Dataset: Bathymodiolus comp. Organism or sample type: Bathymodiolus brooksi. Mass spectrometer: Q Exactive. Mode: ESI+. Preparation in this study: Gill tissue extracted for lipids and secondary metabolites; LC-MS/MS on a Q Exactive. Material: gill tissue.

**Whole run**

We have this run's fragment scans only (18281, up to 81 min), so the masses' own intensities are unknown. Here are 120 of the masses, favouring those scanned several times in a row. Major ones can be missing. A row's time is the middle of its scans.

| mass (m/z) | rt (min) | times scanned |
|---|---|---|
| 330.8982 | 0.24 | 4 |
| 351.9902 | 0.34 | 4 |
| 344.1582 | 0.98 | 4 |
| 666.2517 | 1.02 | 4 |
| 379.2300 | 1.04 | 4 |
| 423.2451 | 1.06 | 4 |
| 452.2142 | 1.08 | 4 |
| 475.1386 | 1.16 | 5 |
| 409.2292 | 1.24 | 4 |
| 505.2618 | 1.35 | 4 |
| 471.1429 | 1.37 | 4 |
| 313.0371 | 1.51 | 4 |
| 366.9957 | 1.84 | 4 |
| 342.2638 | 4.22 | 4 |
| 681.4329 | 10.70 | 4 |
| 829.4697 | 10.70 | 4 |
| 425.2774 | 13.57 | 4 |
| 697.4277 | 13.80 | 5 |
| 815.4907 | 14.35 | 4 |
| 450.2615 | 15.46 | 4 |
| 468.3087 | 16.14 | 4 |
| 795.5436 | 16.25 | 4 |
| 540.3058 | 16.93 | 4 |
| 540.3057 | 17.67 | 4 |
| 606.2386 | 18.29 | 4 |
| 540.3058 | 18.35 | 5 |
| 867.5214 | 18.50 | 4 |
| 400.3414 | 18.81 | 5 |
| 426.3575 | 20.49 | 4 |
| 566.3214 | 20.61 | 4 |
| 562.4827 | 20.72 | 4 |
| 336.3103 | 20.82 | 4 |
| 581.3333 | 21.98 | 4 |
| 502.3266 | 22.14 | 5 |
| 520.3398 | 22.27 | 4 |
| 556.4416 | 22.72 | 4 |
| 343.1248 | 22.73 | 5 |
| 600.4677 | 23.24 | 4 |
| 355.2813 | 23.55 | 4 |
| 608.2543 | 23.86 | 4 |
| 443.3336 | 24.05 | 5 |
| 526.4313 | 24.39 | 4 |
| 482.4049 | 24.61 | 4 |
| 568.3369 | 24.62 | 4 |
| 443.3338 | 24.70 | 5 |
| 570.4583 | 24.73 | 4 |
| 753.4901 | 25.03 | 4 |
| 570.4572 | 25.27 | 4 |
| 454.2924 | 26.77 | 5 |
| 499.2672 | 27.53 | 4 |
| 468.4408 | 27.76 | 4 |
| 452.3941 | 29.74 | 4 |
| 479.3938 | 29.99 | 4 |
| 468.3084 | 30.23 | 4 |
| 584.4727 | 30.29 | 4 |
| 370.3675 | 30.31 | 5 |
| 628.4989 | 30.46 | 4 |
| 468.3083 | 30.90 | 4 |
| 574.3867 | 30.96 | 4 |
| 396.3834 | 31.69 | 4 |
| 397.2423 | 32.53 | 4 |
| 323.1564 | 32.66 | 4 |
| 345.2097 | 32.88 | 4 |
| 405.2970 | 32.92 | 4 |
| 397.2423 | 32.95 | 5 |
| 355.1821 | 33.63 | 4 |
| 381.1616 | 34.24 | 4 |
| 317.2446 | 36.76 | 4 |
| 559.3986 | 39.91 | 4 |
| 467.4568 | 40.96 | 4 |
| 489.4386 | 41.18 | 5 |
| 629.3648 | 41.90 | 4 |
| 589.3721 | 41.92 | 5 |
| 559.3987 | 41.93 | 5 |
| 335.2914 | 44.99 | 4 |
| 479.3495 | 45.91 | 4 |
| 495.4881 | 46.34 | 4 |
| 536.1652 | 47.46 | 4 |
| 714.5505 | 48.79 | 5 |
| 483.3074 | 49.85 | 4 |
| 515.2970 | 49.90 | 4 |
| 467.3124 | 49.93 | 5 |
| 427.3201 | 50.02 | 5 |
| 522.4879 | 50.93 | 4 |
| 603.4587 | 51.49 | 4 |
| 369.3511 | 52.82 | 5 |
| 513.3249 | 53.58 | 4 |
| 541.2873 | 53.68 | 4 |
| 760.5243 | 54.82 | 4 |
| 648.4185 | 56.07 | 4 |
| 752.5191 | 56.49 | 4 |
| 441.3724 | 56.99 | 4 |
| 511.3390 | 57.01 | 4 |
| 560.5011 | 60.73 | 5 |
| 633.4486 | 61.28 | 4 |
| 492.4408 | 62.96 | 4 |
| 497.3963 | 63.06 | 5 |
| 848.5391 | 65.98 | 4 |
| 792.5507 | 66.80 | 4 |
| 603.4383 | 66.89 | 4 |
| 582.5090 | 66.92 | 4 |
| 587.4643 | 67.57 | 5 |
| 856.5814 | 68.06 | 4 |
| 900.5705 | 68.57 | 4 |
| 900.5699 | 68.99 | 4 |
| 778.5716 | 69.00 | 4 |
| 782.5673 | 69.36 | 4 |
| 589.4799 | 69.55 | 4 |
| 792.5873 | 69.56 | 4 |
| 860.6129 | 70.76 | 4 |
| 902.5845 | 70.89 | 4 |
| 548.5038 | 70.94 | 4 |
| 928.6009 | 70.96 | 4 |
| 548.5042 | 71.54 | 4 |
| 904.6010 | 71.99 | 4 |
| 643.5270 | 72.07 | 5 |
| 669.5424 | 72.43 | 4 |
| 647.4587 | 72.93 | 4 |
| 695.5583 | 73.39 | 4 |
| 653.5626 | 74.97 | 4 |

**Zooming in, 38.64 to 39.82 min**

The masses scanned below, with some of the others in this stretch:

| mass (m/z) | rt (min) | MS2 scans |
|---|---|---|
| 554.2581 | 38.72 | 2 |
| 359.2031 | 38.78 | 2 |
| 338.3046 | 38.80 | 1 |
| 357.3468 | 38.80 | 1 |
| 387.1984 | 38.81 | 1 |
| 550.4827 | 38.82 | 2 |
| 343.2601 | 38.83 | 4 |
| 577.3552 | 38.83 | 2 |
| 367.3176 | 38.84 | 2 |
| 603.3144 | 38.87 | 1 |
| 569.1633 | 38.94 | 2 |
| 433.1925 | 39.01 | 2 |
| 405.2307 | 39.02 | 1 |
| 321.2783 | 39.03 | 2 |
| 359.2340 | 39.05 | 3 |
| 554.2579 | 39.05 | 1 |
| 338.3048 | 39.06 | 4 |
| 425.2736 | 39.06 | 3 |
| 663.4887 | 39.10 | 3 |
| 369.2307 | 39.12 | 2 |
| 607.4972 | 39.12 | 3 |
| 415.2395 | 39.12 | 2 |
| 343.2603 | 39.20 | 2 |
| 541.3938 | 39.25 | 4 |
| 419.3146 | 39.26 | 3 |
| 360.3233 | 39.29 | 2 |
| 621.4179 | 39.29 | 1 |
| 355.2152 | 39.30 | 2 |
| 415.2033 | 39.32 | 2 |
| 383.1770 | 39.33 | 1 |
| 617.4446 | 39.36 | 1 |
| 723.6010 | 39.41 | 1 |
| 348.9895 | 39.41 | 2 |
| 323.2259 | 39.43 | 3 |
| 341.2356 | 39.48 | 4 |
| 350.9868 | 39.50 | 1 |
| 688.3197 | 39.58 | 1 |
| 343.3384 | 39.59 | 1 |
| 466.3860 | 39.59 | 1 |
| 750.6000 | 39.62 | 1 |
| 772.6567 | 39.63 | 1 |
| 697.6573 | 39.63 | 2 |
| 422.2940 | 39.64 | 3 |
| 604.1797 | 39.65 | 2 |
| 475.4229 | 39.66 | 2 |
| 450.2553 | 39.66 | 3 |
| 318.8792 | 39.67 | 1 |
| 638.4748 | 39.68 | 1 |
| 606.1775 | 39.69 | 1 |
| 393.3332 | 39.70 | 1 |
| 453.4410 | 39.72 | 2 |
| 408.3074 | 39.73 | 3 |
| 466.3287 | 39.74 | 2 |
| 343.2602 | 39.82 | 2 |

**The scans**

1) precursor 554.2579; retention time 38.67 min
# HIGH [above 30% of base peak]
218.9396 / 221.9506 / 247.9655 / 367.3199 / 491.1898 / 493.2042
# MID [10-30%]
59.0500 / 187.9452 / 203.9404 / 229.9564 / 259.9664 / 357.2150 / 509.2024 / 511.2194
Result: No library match. Formula: undetermined. Mass differences fit C2H7N to 509.2024.

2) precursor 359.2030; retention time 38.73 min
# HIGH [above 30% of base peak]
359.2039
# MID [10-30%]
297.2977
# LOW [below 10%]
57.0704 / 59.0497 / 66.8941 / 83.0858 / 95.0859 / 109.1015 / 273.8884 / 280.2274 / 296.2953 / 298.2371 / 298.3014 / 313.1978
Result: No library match. Formula: undetermined. Mass differences fit CH2O2 to 313.1978. By mass alone: 109.1015 C8H13+, 95.0859 C7H11+, 83.0858 C6H11+, 59.0497 C3H7O+, 57.0704 C4H9+.

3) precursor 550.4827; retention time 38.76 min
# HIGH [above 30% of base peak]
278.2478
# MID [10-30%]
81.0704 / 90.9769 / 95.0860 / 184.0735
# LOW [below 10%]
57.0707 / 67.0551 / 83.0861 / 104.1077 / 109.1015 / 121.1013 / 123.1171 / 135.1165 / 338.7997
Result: A weak lead: Cer 34:3;O3, C34H63NO4, [M+H]+.
Peak formulas, by exact mass: 57.0707 C4H9+; 67.0551 C5H7+; 81.0704 C6H9+; 83.0861 C6H11+; 95.0860 C7H11+; 104.1077 C5H14NO+; 109.1015 C8H13+; 121.1013 C9H13+; 123.1171 C9H15+; 135.1165 C10H15+; 278.2478 C18H32NO+

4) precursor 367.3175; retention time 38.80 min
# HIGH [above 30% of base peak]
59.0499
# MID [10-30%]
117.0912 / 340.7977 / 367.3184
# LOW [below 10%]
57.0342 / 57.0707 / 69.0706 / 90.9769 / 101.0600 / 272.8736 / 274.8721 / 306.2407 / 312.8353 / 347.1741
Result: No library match. Formula: undetermined. By mass alone: 117.0912 C6H13O2+, 101.0600 C5H9O2+.

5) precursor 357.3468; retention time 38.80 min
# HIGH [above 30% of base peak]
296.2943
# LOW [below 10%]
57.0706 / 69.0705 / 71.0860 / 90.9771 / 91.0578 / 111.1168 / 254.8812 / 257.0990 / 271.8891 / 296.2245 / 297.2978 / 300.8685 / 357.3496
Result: Ion formula probably C21H45N2O2+.

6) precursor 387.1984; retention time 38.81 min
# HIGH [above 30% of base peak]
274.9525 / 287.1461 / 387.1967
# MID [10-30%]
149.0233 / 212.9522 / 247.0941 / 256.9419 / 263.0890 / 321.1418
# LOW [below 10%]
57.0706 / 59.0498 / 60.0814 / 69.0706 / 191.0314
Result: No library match. Formula: undetermined. By mass alone: 149.0233 C8H5O3+, 69.0706 C5H9+, 60.0814 C3H10N+, 59.0498 C3H7O+.

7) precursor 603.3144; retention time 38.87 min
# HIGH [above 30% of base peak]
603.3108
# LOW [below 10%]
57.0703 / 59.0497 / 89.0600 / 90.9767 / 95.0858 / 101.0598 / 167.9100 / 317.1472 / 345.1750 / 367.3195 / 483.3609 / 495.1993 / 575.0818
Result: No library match. Formula: undetermined. By mass alone: 101.0598 C5H9O2+, 95.0858 C7H11+, 89.0600 C4H9O2+, 59.0497 C3H7O+, 57.0703 C4H9+.

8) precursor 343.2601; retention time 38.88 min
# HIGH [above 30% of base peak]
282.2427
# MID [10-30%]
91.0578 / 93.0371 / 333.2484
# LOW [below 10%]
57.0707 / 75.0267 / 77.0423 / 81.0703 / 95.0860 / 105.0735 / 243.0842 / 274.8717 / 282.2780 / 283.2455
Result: The ion is C21H36NaO2+. Another ion of the same compound would help confirm this. Much of the strong signal is not assigned to this ion.

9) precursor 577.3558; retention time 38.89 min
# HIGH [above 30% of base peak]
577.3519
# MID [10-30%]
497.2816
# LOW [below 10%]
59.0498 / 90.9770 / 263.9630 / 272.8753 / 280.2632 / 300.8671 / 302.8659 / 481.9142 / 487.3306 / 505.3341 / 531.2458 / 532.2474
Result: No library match. Formula: undetermined. By mass alone: 59.0498 C3H7O+.

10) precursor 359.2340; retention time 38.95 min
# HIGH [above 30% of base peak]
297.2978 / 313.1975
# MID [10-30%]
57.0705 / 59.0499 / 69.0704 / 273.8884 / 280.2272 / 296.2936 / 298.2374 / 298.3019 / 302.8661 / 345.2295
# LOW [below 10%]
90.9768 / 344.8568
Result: Ion formula probably C21H36KO2+. Another ion of the same compound would help confirm this.

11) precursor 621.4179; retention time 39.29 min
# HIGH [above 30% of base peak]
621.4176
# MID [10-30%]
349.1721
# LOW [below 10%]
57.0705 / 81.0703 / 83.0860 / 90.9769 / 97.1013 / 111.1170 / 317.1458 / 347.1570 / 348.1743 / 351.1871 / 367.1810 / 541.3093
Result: The ion is C30H62NaO11+. Another ion of the same compound would help confirm this.

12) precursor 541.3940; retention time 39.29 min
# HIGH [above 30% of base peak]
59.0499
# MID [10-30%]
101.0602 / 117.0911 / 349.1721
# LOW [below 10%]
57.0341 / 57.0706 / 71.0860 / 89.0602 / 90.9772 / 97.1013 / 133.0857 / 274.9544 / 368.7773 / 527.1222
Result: [M+H]+ of C27H56O10; best candidate, uncertain: PPG (9), CC(O)COC(C)COC(C)COC(C)COC(C)COC(C)COC(C)COC(C)COC(C)CO. Class: Organooxygen compounds.
Peak formulas, by exact mass: 57.0341 C3H5O+; 59.0499 C3H7O+; 71.0860 C5H11+; 89.0602 C4H9O2+; 101.0602 C5H9O2+; 117.0911 C6H13O2+; 133.0857 C6H13O3+
Chance of each structure for C27H56O10 [M+H]+: PPG (9), CC(O)COC(C)COC(C)COC(C)COC(C)COC(C)COC(C)COC(C)COC(C)CO (0.61); other (0.39)

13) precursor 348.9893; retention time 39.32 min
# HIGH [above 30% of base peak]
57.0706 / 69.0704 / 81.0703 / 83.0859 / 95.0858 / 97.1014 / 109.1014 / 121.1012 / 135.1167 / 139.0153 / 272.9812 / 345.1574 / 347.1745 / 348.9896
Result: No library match. Formula: undetermined. By mass alone: 135.1167 C10H15+, 121.1012 C9H13+, 109.1014 C8H13+, 97.1014 C7H13+, 95.0858 C7H11+, 83.0859 C6H11+, 81.0703 C6H9+, 69.0704 C5H9+.

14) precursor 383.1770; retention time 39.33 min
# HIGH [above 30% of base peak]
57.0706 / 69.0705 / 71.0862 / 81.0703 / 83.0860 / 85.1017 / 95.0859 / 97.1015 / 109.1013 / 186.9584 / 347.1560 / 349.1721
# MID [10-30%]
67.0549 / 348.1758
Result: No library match. Formula: undetermined. Mass differences fit 2 H2O to 347.1560. By mass alone: 109.1013 C8H13+, 97.1015 C7H13+, 95.0859 C7H11+, 85.1017 C6H13+, 83.0860 C6H11+, 81.0703 C6H9+, 71.0862 C5H11+, 69.0705 C5H9+, 67.0549 C5H7+.

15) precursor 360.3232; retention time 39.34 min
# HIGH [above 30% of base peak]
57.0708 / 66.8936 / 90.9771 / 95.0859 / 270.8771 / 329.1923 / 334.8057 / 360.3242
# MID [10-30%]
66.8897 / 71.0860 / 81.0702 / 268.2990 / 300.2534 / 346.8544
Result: The ion is C22H43NNaO+. Another ion of the same compound would help confirm this.

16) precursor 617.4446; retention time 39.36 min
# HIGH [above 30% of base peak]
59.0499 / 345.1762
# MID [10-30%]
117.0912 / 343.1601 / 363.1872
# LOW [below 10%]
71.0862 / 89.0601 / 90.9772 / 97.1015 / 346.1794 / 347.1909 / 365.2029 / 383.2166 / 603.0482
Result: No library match. Formula: undetermined. By mass alone: 117.0912 C6H13O2+, 89.0601 C4H9O2+.

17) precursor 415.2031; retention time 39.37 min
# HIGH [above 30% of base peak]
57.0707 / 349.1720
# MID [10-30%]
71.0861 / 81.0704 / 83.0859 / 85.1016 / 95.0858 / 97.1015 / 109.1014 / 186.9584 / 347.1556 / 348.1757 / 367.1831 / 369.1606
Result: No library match. Formula: undetermined. By mass alone: 109.1014 C8H13+, 97.1015 C7H13+, 95.0858 C7H11+, 85.1016 C6H13+, 83.0859 C6H11+, 81.0704 C6H9+, 71.0861 C5H11+.

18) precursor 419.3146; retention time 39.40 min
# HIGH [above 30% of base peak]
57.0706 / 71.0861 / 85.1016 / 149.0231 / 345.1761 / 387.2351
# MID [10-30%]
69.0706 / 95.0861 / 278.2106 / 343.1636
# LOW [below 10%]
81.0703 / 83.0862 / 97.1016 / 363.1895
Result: C26H43O4+; most likely C26H42O4 as [M+H]+. No structure assigned.
Peak formulas, by exact mass: 57.0706 C4H9+; 69.0706 C5H9+; 71.0861 C5H11+; 81.0703 C6H9+; 83.0862 C6H11+; 85.1016 C6H13+; 95.0861 C7H11+; 97.1016 C7H13+; 149.0231 C8H5O3+
Chance of each structure for C26H42O4 [M+H]+: Maxacalcitol, C=C1C(=CC=C2CCCC3(C)C2CCC3C(C)OCCC(C)(C)O)CC(O)CC1O (0.08); Diisononyl phthalate, CC(C)CCCCCCOC(=O)c1ccccc1C(=O)OCCCCCCC(C)C (0.06); other (0.86)

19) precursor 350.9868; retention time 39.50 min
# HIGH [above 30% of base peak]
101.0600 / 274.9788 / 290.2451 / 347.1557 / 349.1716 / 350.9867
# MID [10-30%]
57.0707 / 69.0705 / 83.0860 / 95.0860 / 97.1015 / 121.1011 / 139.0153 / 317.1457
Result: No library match. Formula: undetermined. By mass alone: 121.1011 C9H13+, 101.0600 C5H9O2+, 97.1015 C7H13+, 95.0860 C7H11+, 83.0860 C6H11+, 69.0705 C5H9+.

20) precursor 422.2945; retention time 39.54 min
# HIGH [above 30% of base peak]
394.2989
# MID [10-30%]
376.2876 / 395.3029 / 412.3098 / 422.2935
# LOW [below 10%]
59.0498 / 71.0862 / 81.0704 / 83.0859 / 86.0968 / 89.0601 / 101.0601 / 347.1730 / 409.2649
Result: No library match. Formula: undetermined. By mass alone: 101.0601 C5H9O2+, 89.0601 C4H9O2+, 86.0968 C5H12N+, 83.0859 C6H11+, 81.0704 C6H9+, 71.0862 C5H11+, 59.0498 C3H7O+.

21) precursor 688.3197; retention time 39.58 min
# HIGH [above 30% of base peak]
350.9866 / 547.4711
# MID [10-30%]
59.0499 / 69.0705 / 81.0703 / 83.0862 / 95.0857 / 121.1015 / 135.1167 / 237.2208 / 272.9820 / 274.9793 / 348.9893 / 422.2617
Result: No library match. Formula: undetermined. By mass alone: 121.1015 C9H13+, 95.0857 C7H11+, 83.0862 C6H11+, 81.0703 C6H9+, 69.0705 C5H9+.

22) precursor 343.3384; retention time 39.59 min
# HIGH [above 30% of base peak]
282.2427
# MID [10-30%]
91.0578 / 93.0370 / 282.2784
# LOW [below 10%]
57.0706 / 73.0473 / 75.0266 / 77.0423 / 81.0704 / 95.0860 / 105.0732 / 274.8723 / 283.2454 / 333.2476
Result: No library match. Formula: undetermined. By mass alone: 95.0860 C7H11+, 81.0704 C6H9+.

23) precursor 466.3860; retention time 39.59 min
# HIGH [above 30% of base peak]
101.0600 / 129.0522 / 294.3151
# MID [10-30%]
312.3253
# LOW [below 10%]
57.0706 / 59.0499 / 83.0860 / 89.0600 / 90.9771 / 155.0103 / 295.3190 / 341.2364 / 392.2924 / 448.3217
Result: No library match. Formula: undetermined. By mass alone: 101.0600 C5H9O2+, 89.0600 C4H9O2+.

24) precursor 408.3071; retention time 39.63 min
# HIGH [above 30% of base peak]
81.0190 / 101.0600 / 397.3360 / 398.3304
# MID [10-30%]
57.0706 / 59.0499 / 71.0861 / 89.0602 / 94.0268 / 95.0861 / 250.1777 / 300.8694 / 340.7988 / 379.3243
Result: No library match. Formula: undetermined. By mass alone: 101.0600 C5H9O2+, 95.0861 C7H11+, 89.0602 C4H9O2+, 71.0861 C5H11+, 57.0706 C4H9+.

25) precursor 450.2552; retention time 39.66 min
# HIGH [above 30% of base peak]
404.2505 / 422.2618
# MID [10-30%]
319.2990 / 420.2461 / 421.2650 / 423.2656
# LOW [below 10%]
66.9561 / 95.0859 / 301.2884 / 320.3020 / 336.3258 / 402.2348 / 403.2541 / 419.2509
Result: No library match. Formula: undetermined. Mass differences fit CO to 422.2618, CH2O to 420.2461, CH2O2 to 404.2505.

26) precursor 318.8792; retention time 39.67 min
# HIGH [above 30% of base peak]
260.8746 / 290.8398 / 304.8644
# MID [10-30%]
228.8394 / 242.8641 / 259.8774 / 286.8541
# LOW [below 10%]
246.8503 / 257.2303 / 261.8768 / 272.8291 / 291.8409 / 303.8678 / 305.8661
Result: Reads as inorganic or metal-containing ion.

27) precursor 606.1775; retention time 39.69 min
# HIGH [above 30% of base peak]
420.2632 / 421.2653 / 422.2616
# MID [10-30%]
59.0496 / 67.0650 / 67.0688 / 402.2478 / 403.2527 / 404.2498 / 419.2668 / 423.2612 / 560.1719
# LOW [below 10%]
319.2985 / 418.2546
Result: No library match. Formula: undetermined. By mass alone: 59.0496 C3H7O+.

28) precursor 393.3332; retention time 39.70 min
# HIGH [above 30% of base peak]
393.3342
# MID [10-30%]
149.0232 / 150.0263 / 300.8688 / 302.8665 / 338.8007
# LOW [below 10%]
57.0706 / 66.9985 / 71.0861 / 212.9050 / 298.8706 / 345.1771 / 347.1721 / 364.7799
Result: Ion formula probably C23H46NaO3+.

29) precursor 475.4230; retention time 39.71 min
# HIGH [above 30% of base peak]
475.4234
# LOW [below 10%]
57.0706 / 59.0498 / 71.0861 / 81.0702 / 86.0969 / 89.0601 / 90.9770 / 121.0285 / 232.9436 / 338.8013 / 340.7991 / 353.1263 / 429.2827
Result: C28H56N2NaO2+; most likely C28H56N2O2 as [M+Na]+. No structure assigned. Class: Fatty Acyls. Another ion of the same compound would help confirm this.
Peak formulas, by exact mass: 57.0706 C4H9+; 59.0498 C3H7O+; 71.0861 C5H11+; 81.0702 C6H9+; 86.0969 C5H12N+; 475.4234 precursor

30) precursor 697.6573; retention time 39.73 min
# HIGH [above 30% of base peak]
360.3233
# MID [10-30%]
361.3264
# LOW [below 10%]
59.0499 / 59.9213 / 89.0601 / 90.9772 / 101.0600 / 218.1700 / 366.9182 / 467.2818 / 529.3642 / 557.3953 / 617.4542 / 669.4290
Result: Ion formula probably C44H86N2NaO2+.

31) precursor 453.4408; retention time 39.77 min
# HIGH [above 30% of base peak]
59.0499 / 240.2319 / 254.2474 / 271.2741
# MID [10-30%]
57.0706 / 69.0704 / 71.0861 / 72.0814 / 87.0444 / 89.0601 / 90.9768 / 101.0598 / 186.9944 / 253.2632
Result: Elutes with scan 29, and together they fit one molecule, C28H56N2O2, as [M+Na]+ there and [M+H]+ here. That would make the ion C28H57N2O2+.
Peak formulas, by exact mass: 57.0706 C4H9+; 59.0499 C3H7O+; 69.0704 C5H9+; 71.0861 C5H11+; 72.0814 C4H10N+; 87.0444 C4H7O2+; 101.0598 C5H9O2+; 240.2319 C15H30NO+
Chance of each structure for C28H56N2O2 [M+H]+: CCCCCCCCCCCC(=O)NCCCN(C)C(=O)CCCCCCCCCCC (in silico) (0.05); N-[4-(dodecanoylamino)butyl]dodecanamide, CCCCCCCCCCCC(=O)NCCCCNC(=O)CCCCCCCCCCC (0.05); other (0.90)

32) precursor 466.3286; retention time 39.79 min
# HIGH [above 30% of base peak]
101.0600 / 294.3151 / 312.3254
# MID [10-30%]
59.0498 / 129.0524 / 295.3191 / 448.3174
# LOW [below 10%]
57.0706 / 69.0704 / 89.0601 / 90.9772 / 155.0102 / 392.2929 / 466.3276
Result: The ion is C23H49NO6P+.

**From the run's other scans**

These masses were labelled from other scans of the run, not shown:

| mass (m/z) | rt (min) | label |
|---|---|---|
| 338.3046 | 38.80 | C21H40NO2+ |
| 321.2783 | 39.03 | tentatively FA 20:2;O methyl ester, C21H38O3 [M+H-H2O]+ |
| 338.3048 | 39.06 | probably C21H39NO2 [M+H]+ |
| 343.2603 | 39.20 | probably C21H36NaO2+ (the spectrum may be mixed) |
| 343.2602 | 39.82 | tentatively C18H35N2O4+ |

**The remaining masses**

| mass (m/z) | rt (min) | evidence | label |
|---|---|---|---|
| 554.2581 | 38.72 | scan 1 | unassigned |
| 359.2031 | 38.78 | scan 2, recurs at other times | unassigned (perhaps background, or a peak's tail) |
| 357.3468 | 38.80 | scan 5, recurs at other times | tentatively C21H45N2O2+ (perhaps background, or a peak's tail) |
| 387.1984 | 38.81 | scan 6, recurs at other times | unassigned (perhaps background, or a peak's tail) |
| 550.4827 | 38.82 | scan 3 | tentatively Cer 34:3;O3, C34H63NO4 [M+H]+ |
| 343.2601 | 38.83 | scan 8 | probably C21H36NaO2+ (the spectrum may be mixed) |
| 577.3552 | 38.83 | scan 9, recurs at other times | unassigned (perhaps background, or a peak's tail) |
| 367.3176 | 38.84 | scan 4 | unassigned |
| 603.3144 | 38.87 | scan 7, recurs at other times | unassigned (perhaps background, or a peak's tail) |
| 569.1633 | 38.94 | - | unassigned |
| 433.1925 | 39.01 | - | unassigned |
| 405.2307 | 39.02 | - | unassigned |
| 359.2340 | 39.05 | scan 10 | tentatively C21H36KO2+ |
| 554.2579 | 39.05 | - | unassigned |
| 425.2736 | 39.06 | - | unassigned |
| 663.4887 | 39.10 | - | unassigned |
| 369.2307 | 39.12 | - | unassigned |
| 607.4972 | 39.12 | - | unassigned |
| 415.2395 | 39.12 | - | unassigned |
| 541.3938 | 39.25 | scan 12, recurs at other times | tentatively PPG (9), C27H56O10 [M+H]+, usually a lab contaminant (perhaps background, or a peak's tail) |
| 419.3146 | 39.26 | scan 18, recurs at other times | probably C26H42O4 [M+H]+ (perhaps background, or a peak's tail) |
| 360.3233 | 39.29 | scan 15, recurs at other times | probably C22H43NNaO+ (perhaps background, or a peak's tail) |
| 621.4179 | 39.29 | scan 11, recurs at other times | probably C30H62NaO11+ (perhaps background, or a peak's tail) |
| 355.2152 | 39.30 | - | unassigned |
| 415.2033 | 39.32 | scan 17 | unassigned |
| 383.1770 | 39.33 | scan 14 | unassigned |
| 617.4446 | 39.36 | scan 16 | unassigned |
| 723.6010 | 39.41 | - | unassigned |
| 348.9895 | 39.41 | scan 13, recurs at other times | unassigned (perhaps background, or a peak's tail) |
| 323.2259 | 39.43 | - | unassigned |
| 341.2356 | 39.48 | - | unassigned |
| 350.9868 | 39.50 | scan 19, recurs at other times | unassigned (perhaps background, or a peak's tail) |
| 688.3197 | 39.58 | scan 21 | unassigned |
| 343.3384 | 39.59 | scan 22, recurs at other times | unassigned (perhaps background, or a peak's tail) |
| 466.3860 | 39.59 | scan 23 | unassigned |
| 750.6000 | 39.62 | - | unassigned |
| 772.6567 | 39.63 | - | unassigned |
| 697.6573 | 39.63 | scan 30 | tentatively C44H86N2NaO2+ |
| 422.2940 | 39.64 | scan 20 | unassigned |
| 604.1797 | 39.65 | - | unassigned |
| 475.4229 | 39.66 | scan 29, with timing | probably [M+Na]+ of the molecule that gives 453.4410 (C28H56N2O2) |
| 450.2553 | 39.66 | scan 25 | unassigned |
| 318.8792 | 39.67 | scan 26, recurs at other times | probably an inorganic or metal-containing ion (perhaps background, or a peak's tail) |
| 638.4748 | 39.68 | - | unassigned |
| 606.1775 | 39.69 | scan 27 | unassigned |
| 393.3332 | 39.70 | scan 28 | tentatively C23H46NaO3+ |
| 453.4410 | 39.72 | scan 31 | probably C28H56N2O2 [M+H]+ |
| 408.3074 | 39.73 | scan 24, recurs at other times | unassigned (perhaps background, or a peak's tail) |
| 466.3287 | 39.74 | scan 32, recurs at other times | probably C23H49NO6P+ (perhaps background, or a peak's tail) |

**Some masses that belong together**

- At 39.72 min, 2 masses probably come from one molecule, C28H56N2O2: 453.4410 [M+H]+ and 475.4229 [M+Na]+.